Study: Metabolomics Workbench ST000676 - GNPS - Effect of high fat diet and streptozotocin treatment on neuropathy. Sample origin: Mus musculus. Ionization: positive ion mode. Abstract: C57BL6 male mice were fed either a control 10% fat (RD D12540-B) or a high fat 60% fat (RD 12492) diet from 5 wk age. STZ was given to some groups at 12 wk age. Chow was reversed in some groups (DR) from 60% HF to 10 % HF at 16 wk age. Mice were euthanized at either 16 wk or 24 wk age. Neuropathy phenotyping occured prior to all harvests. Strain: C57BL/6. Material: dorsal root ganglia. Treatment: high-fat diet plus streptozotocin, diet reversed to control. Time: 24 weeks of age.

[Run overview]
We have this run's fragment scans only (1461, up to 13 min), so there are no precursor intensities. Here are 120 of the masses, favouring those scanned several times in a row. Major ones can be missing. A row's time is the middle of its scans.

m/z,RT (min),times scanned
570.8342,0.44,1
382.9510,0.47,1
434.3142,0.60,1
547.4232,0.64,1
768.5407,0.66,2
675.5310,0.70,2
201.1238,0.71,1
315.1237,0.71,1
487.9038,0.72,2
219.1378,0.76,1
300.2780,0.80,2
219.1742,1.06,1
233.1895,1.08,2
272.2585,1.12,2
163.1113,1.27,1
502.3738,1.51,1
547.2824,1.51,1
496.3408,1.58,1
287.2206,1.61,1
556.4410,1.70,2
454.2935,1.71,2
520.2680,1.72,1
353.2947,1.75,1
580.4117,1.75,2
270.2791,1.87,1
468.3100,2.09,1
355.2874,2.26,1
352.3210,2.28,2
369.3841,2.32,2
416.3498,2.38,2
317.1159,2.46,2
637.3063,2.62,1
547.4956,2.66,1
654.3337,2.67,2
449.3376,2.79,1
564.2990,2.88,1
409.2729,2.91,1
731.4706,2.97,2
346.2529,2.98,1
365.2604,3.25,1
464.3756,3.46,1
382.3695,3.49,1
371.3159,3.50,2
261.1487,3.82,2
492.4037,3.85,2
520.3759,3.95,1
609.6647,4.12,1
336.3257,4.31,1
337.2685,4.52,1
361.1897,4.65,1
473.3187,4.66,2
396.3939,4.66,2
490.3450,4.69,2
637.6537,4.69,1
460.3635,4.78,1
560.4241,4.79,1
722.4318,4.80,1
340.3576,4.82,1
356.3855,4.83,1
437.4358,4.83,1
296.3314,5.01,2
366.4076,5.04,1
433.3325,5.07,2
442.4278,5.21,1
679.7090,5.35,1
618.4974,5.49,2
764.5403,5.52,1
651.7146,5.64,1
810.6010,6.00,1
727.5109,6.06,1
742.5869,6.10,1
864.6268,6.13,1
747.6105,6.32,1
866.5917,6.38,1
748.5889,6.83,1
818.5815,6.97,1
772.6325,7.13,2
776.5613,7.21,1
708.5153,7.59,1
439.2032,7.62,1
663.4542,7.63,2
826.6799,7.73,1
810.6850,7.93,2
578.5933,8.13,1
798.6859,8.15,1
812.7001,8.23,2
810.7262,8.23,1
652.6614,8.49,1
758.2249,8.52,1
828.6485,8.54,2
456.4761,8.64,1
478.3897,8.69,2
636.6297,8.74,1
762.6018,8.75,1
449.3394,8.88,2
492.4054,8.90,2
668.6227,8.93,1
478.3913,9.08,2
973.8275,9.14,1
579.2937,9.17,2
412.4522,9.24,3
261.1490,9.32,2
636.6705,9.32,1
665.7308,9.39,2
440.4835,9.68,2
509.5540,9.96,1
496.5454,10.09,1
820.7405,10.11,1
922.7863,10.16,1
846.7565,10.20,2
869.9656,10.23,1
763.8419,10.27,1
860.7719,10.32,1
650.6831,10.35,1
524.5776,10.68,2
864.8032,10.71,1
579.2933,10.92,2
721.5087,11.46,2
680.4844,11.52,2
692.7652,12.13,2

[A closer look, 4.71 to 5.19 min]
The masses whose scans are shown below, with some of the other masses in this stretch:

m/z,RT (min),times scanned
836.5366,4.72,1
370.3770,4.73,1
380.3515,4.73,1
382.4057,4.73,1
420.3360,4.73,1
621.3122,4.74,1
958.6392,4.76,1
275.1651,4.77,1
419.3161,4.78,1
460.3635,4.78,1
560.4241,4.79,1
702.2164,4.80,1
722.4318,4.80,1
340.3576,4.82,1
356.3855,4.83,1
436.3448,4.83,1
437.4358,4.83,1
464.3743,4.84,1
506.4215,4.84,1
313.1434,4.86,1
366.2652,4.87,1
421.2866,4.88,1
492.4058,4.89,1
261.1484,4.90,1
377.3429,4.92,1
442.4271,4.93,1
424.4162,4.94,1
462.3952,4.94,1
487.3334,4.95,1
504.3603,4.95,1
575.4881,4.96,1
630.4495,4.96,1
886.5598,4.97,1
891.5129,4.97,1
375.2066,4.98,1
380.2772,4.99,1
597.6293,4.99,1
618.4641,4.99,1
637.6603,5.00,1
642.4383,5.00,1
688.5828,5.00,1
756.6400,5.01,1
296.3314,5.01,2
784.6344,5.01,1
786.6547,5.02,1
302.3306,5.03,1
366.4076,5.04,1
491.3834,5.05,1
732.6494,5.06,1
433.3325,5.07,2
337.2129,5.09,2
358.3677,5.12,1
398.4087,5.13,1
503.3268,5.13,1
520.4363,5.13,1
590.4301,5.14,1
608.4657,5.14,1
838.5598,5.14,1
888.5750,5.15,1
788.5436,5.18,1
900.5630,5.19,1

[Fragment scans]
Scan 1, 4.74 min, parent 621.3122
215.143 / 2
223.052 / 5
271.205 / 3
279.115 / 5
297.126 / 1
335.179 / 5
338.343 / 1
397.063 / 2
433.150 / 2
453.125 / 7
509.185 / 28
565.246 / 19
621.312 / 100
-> C33H51O7P2+; most likely C33H50O7P2 as [M+H]+. No structure assigned. Estimated probability 0.93. Class: Benzene and substituted derivatives.
Peaks: 215.143 C15H19O+; 223.052 C11H12O3P+; 271.205 C19H27O+; 279.115 C15H20O3P+; 509.185 C25H35O7P2+ (loss of C8H16); 565.246 C29H43O7P2+ (loss of C4H8); 621.312 C33H51O7P2+ precursor

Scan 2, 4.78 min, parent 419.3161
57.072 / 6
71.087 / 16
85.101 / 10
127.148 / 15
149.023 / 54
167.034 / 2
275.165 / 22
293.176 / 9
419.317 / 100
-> The ion is C26H43O4+. Estimated probability 0.99.
Peaks: 85.101 C6H13+; 127.148 C9H19+; 149.023 C8H5O3+; 167.034 C8H7O4+; 275.165 C17H23O3+ (loss of C9H20O); 293.176 C17H25O4+ (loss of C9H18); 419.317 C26H43O4+ precursor

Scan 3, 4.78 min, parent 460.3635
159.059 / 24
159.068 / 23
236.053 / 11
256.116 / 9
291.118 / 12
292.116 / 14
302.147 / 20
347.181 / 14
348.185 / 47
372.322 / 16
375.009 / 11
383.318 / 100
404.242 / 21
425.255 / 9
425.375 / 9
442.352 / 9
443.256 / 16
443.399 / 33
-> Ion formula probably C25H50NO6+.

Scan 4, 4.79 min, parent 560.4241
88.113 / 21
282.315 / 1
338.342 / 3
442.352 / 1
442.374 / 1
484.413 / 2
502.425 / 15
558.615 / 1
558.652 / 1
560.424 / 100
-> Fragments with one fitting formula: 88.113 C5H14N+. Ranked ion formulas (unconfirmed): C34H59NO3P+ 0.14. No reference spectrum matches.

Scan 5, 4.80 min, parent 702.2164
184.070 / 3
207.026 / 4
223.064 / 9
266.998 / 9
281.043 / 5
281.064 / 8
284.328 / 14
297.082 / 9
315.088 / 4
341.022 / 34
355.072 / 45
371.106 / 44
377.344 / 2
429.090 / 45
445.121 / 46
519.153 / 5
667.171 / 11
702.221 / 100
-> Reads as siloxane background ion. Estimated probability 0.95.

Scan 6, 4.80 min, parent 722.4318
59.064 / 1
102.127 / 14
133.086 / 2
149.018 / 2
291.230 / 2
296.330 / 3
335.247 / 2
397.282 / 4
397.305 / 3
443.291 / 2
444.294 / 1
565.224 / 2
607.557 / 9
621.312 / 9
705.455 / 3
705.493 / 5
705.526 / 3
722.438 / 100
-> Fragments with one fitting formula: 133.086 C6H13O3+, 102.127 C6H16N+. No formula scored well. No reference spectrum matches.

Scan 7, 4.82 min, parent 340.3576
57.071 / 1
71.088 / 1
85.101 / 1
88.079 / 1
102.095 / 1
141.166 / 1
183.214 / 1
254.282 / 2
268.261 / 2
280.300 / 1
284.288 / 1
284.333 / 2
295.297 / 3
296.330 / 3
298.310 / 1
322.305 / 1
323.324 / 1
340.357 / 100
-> Ion formula probably C22H46NO+. This scan alone may not settle the call.

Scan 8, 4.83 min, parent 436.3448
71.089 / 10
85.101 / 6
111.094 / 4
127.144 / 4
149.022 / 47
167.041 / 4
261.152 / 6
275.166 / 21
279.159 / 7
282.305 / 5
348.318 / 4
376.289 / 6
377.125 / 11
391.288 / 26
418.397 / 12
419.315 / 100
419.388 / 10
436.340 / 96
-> The ion is C26H46NO4+. This scan alone may not settle the call.

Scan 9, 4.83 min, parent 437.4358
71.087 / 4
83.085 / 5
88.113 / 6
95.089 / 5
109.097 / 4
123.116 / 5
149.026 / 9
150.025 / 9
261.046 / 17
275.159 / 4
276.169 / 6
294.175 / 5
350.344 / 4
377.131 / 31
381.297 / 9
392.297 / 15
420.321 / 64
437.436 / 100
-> Fragments with one fitting formula: 123.116 C9H15+, 88.113 C5H14N+, 83.085 C6H11+. No formula scored well. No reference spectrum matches.

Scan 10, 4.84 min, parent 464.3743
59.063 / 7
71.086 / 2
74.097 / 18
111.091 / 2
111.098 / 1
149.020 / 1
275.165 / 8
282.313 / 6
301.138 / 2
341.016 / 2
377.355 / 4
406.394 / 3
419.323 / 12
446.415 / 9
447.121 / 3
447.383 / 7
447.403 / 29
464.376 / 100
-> Fragments with one fitting formula: 111.091 C6H11N2+, 74.097 C4H12N+, 71.086 C5H11+. No formula scored well. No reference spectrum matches.

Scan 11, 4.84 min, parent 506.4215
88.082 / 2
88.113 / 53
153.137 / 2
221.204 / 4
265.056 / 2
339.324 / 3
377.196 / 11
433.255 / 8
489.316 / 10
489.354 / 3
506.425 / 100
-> Fragments with one fitting formula: 88.113 C5H14N+. Ranked ion formulas (unconfirmed): C31H56NO4+ 0.25. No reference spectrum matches.

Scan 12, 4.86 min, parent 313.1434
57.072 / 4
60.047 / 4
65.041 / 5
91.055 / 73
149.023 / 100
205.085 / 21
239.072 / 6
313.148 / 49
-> [M+H]+ of C19H20O4; probably Benzyl butyl phthalate, CCCCOC(=O)c1ccccc1C(=O)OCc1ccccc1 or a near isomer. Estimated probability 0.72.
Peaks: 91.055 C7H7+; 149.023 C8H5O3+ (loss of C11H16O); 205.085 C12H13O3+ (loss of C7H8O)

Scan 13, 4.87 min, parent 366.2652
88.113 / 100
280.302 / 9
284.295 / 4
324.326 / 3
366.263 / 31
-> Ion formula probably C21H36NO4+. This scan alone may not settle the call. Estimated probability 0.69.
Peaks: 88.113 C5H14N+; 366.263 C21H36NO4+ precursor

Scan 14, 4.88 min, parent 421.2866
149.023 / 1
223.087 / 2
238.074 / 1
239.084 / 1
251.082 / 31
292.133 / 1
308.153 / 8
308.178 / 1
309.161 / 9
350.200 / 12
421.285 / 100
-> C27H37N2O2+; most likely C27H36N2O2 as [M+H]+. No structure assigned. Estimated probability 0.97. Class: Anthracenes.
Peaks: 223.087 C14H11N2O+ (loss of C13H26O); 251.082 C15H11N2O2+ (loss of C12H26); 308.153 C19H20N2O2+•; 350.200 C22H26N2O2+•; 421.285 C27H37N2O2+ precursor
Possible structures for C27H36N2O2 [M+H]+ (probability): CCCCCCCCNc1ccc(NCCCCC)c2c1C(=O)c1ccccc1C2=O (in silico): 14%; 1-(2-ethylhexylamino)-4-(pentylamino)anthracene-9,10-dione, CCCCCNc1ccc(NCC(CC)CCCC)c2c1C(=O)c1ccccc1C2=O: 6%; CCCCC(CC)CNc1ccc(NCCC(C)C)c2c1C(=O)c1ccccc1C2=O: 4%; other: 76%

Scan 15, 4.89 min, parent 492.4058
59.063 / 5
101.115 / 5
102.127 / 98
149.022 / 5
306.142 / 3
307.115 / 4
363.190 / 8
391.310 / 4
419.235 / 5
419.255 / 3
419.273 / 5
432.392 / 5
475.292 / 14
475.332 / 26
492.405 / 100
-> Ion formula probably C30H54NO4+. This scan alone may not settle the call. Estimated probability 0.80.
Peaks: 149.022 C8H5O3+; 492.405 C30H54NO4+ precursor

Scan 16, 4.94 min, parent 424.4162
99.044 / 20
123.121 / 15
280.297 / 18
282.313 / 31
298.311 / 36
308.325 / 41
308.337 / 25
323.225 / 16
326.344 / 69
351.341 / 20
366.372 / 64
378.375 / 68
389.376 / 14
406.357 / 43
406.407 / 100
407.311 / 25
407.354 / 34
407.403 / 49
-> Ion formula probably C27H54NO2+.

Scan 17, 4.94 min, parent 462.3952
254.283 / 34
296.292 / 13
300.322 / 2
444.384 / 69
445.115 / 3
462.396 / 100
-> C29H52NO3+; most likely C29H51NO3 as [M+H]+. No structure assigned. Estimated probability 0.72.
Peaks: 254.283 C17H36N+; 444.384 C29H50NO2+ (loss of H2O); 462.396 C29H52NO3+ precursor

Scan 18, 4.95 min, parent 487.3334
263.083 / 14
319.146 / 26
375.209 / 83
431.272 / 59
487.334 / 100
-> C30H48O3P+; most likely C30H47O3P as [M+H]+. No structure assigned. Estimated probability 0.98.
Peaks: 263.083 C14H16O3P+; 319.146 C18H24O3P+ (loss of C12H24); 375.209 C22H32O3P+ (loss of C8H16); 431.272 C26H40O3P+ (loss of C4H8); 487.334 C30H48O3P+ precursor
Possible structures for C30H47O3P [M+H]+ (probability): CCP(=O)(Oc1ccc(C(C)(C)C)cc1C(C)(C)C)Oc1ccc(C(C)(C)C)cc1C(C)(C)C (in silico): 8%; bis(2,4-ditert-butyl-6-methylphenyl) hydrogen phosphite, Cc1cc(C(C)(C)C)cc(C(C)(C)C)c1OP(O)Oc1c(C)cc(C(C)(C)C)cc1C(C)(C)C: 6%; bis(2,4-ditert-butylphenyl) ethyl phosphite, CCOP(Oc1ccc(C(C)(C)C)cc1C(C)(C)C)Oc1ccc(C(C)(C)C)cc1C(C)(C)C: 4%; bis(2,6-ditert-butyl-4-methylphenyl) hydrogen phosphite, Cc1cc(C(C)(C)C)c(OP(O)Oc2c(C(C)(C)C)cc(C)cc2C(C)(C)C)c(C(C)(C)C)c1: 4%; other: 78%

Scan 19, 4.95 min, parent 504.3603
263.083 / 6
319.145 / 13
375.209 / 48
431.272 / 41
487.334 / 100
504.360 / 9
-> Comes out with scan 18, and together they fit one molecule, C30H47O3P, as [M+H]+ there and [M+NH4]+ here. So this ion is probably C30H51NO3P+.
Peaks: 263.083 C14H16O3P+; 319.145 C18H24O3P+ (loss of C12H27N); 375.209 C22H32O3P+ (loss of C8H19N); 431.272 C26H40O3P+ (loss of C4H11N); 487.334 C30H48O3P+ (loss of NH3); 504.360 C30H51NO3P+ precursor

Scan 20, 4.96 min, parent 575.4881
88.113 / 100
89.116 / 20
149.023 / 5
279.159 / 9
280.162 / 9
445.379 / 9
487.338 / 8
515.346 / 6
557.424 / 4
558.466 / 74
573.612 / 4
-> Fragments with one fitting formula: 88.113 C5H14N+. Ranked ion formulas (unconfirmed): C34H63N4O3+ 0.49. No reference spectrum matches.

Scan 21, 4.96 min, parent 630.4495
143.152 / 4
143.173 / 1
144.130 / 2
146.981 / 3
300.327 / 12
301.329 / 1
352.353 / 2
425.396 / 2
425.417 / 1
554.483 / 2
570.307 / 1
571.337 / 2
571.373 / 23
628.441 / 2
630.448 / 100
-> C32H66NNaO7P+; most likely C32H66NO7P as [M+Na]+. No structure assigned. This scan alone may not settle the call. Estimated probability 0.90.
Peaks: 146.981 C2H5NaO4P+; 300.327 C19H42NO+; 571.373 C29H57NaO7P+ (loss of C3H9N)

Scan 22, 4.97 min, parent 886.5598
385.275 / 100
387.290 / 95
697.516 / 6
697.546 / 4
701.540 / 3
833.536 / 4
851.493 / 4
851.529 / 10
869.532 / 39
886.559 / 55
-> C50H81NO10P+; most likely C50H77O10P as [M+NH4]+. No structure assigned. Estimated probability 0.98. Class: Glycerophospholipids.
Peaks: 385.275 C25H37O3+; 387.290 C25H39O3+; 869.532 C50H78O10P+ (loss of NH3); 886.559 C50H81NO10P+ precursor

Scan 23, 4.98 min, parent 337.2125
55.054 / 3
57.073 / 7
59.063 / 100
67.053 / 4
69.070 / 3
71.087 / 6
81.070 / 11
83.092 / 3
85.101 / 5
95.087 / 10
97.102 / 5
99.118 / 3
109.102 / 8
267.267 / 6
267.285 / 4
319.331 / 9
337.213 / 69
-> Fragments with one fitting formula: 109.102 C8H13+, 85.101 C6H13+, 81.070 C6H9+. No formula scored well. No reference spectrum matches.

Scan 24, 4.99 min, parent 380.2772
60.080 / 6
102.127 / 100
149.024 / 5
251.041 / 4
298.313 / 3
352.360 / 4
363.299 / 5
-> Fragments with one fitting formula: 102.127 C6H16N+, 60.080 C3H10N+. Ranked ion formulas (unconfirmed): C17H38N3O6+ 0.12. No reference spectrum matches.

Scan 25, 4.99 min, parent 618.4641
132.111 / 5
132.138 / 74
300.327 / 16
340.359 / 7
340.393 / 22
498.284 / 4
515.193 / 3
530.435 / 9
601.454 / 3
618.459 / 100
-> Fragments with one fitting formula: 132.138 C7H18NO+. Ranked ion formulas (unconfirmed): C39H60N3O3+ 0.16. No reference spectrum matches.

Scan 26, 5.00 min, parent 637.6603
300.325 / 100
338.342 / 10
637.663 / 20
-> Ion formula probably C41H85N2O2+. Estimated probability 0.59.
Peaks: 300.325 C19H42NO+; 338.342 C22H44NO+; 637.663 C41H85N2O2+ precursor

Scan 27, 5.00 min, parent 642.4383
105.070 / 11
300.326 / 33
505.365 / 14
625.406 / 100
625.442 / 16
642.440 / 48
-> Ion formula probably C37H61N3O4P+. This scan alone may not settle the call.

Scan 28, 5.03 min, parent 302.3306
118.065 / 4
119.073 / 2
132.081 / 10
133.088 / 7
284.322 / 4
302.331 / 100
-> No formula scored well. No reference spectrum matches.

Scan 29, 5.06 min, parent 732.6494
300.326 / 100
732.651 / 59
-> Ranked ion formulas (unconfirmed): C46H86NO5+ 0.16. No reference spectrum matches.

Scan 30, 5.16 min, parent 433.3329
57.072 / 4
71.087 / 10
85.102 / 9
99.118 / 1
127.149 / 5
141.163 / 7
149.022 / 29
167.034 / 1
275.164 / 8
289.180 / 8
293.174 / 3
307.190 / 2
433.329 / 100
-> C27H45O4+; most likely C27H44O4 as [M+H]+. No structure assigned. Estimated probability 1.00.
Peaks: 85.102 C6H13+; 127.149 C9H19+; 141.163 C10H21+; 149.022 C8H5O3+; 167.034 C8H7O4+; 275.164 C17H23O3+ (loss of C10H22O); 289.180 C18H25O3+ (loss of C9H20O); 293.174 C17H25O4+ (loss of C10H20); 307.190 C18H27O4+ (loss of C9H18); 433.329 C27H45O4+ precursor

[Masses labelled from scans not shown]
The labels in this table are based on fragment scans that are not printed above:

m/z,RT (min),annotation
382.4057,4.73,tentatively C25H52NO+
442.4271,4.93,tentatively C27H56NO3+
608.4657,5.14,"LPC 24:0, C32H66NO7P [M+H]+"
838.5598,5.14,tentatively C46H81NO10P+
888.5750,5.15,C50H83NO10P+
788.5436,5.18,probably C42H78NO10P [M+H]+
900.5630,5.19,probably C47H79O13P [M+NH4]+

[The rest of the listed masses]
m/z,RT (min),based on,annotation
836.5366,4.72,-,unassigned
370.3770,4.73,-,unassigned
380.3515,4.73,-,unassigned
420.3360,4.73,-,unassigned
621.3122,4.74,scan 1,probably C33H50O7P2 [M+H]+
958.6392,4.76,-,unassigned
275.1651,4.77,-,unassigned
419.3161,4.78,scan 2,C26H43O4+
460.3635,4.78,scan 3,tentatively C25H50NO6+
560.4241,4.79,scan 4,unassigned
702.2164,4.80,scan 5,probably a siloxane background ion
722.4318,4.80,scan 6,unassigned
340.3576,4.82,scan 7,tentatively C22H46NO+
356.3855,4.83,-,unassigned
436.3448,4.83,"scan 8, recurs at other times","probably C26H46NO4+ (perhaps background, or a peak's tail)"
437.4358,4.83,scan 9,unassigned
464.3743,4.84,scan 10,unassigned
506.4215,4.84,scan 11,unassigned
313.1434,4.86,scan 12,"likely Benzyl butyl phthalate or an isomer, C19H20O4 [M+H]+, usually a lab contaminant"
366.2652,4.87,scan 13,tentatively C21H36NO4+
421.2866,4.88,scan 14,probably C27H36N2O2 [M+H]+
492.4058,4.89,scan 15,tentatively C30H54NO4+
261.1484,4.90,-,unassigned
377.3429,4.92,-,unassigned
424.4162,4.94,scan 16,tentatively C27H54NO2+
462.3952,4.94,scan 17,probably C29H51NO3 [M+H]+
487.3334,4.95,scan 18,probably C30H47O3P [M+H]+
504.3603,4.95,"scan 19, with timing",probably [M+NH4]+ of the molecule that gives 487.3334 (C30H47O3P)
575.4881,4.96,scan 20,unassigned
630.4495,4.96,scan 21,probably C32H66NO7P [M+Na]+
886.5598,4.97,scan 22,probably C50H77O10P [M+NH4]+
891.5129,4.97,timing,probably [M+Na]+ of the molecule that gives 886.5598 (C50H77O10P)
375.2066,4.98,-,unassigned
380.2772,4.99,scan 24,unassigned
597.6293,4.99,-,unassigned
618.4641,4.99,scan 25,unassigned
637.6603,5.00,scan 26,tentatively C41H85N2O2+
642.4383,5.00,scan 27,tentatively C37H61N3O4P+
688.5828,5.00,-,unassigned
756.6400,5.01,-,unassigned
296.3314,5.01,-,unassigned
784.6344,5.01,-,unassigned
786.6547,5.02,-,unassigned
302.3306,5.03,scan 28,unassigned
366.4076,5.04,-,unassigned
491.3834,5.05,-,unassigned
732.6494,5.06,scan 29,unassigned
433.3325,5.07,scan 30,probably C27H44O4 [M+H]+
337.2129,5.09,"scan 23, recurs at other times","unassigned (perhaps background, or a peak's tail)"
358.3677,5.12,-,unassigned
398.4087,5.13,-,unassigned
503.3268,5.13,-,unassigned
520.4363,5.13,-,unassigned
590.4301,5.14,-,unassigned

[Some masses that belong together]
- At 4.95 min, 2 masses probably come from one molecule, C30H47O3P: 487.3334 [M+H]+ and 504.3603 [M+NH4]+.
- At 4.97 min, 2 masses probably come from one molecule, C50H77O10P: 886.5598 [M+NH4]+ and 891.5129 [M+Na]+.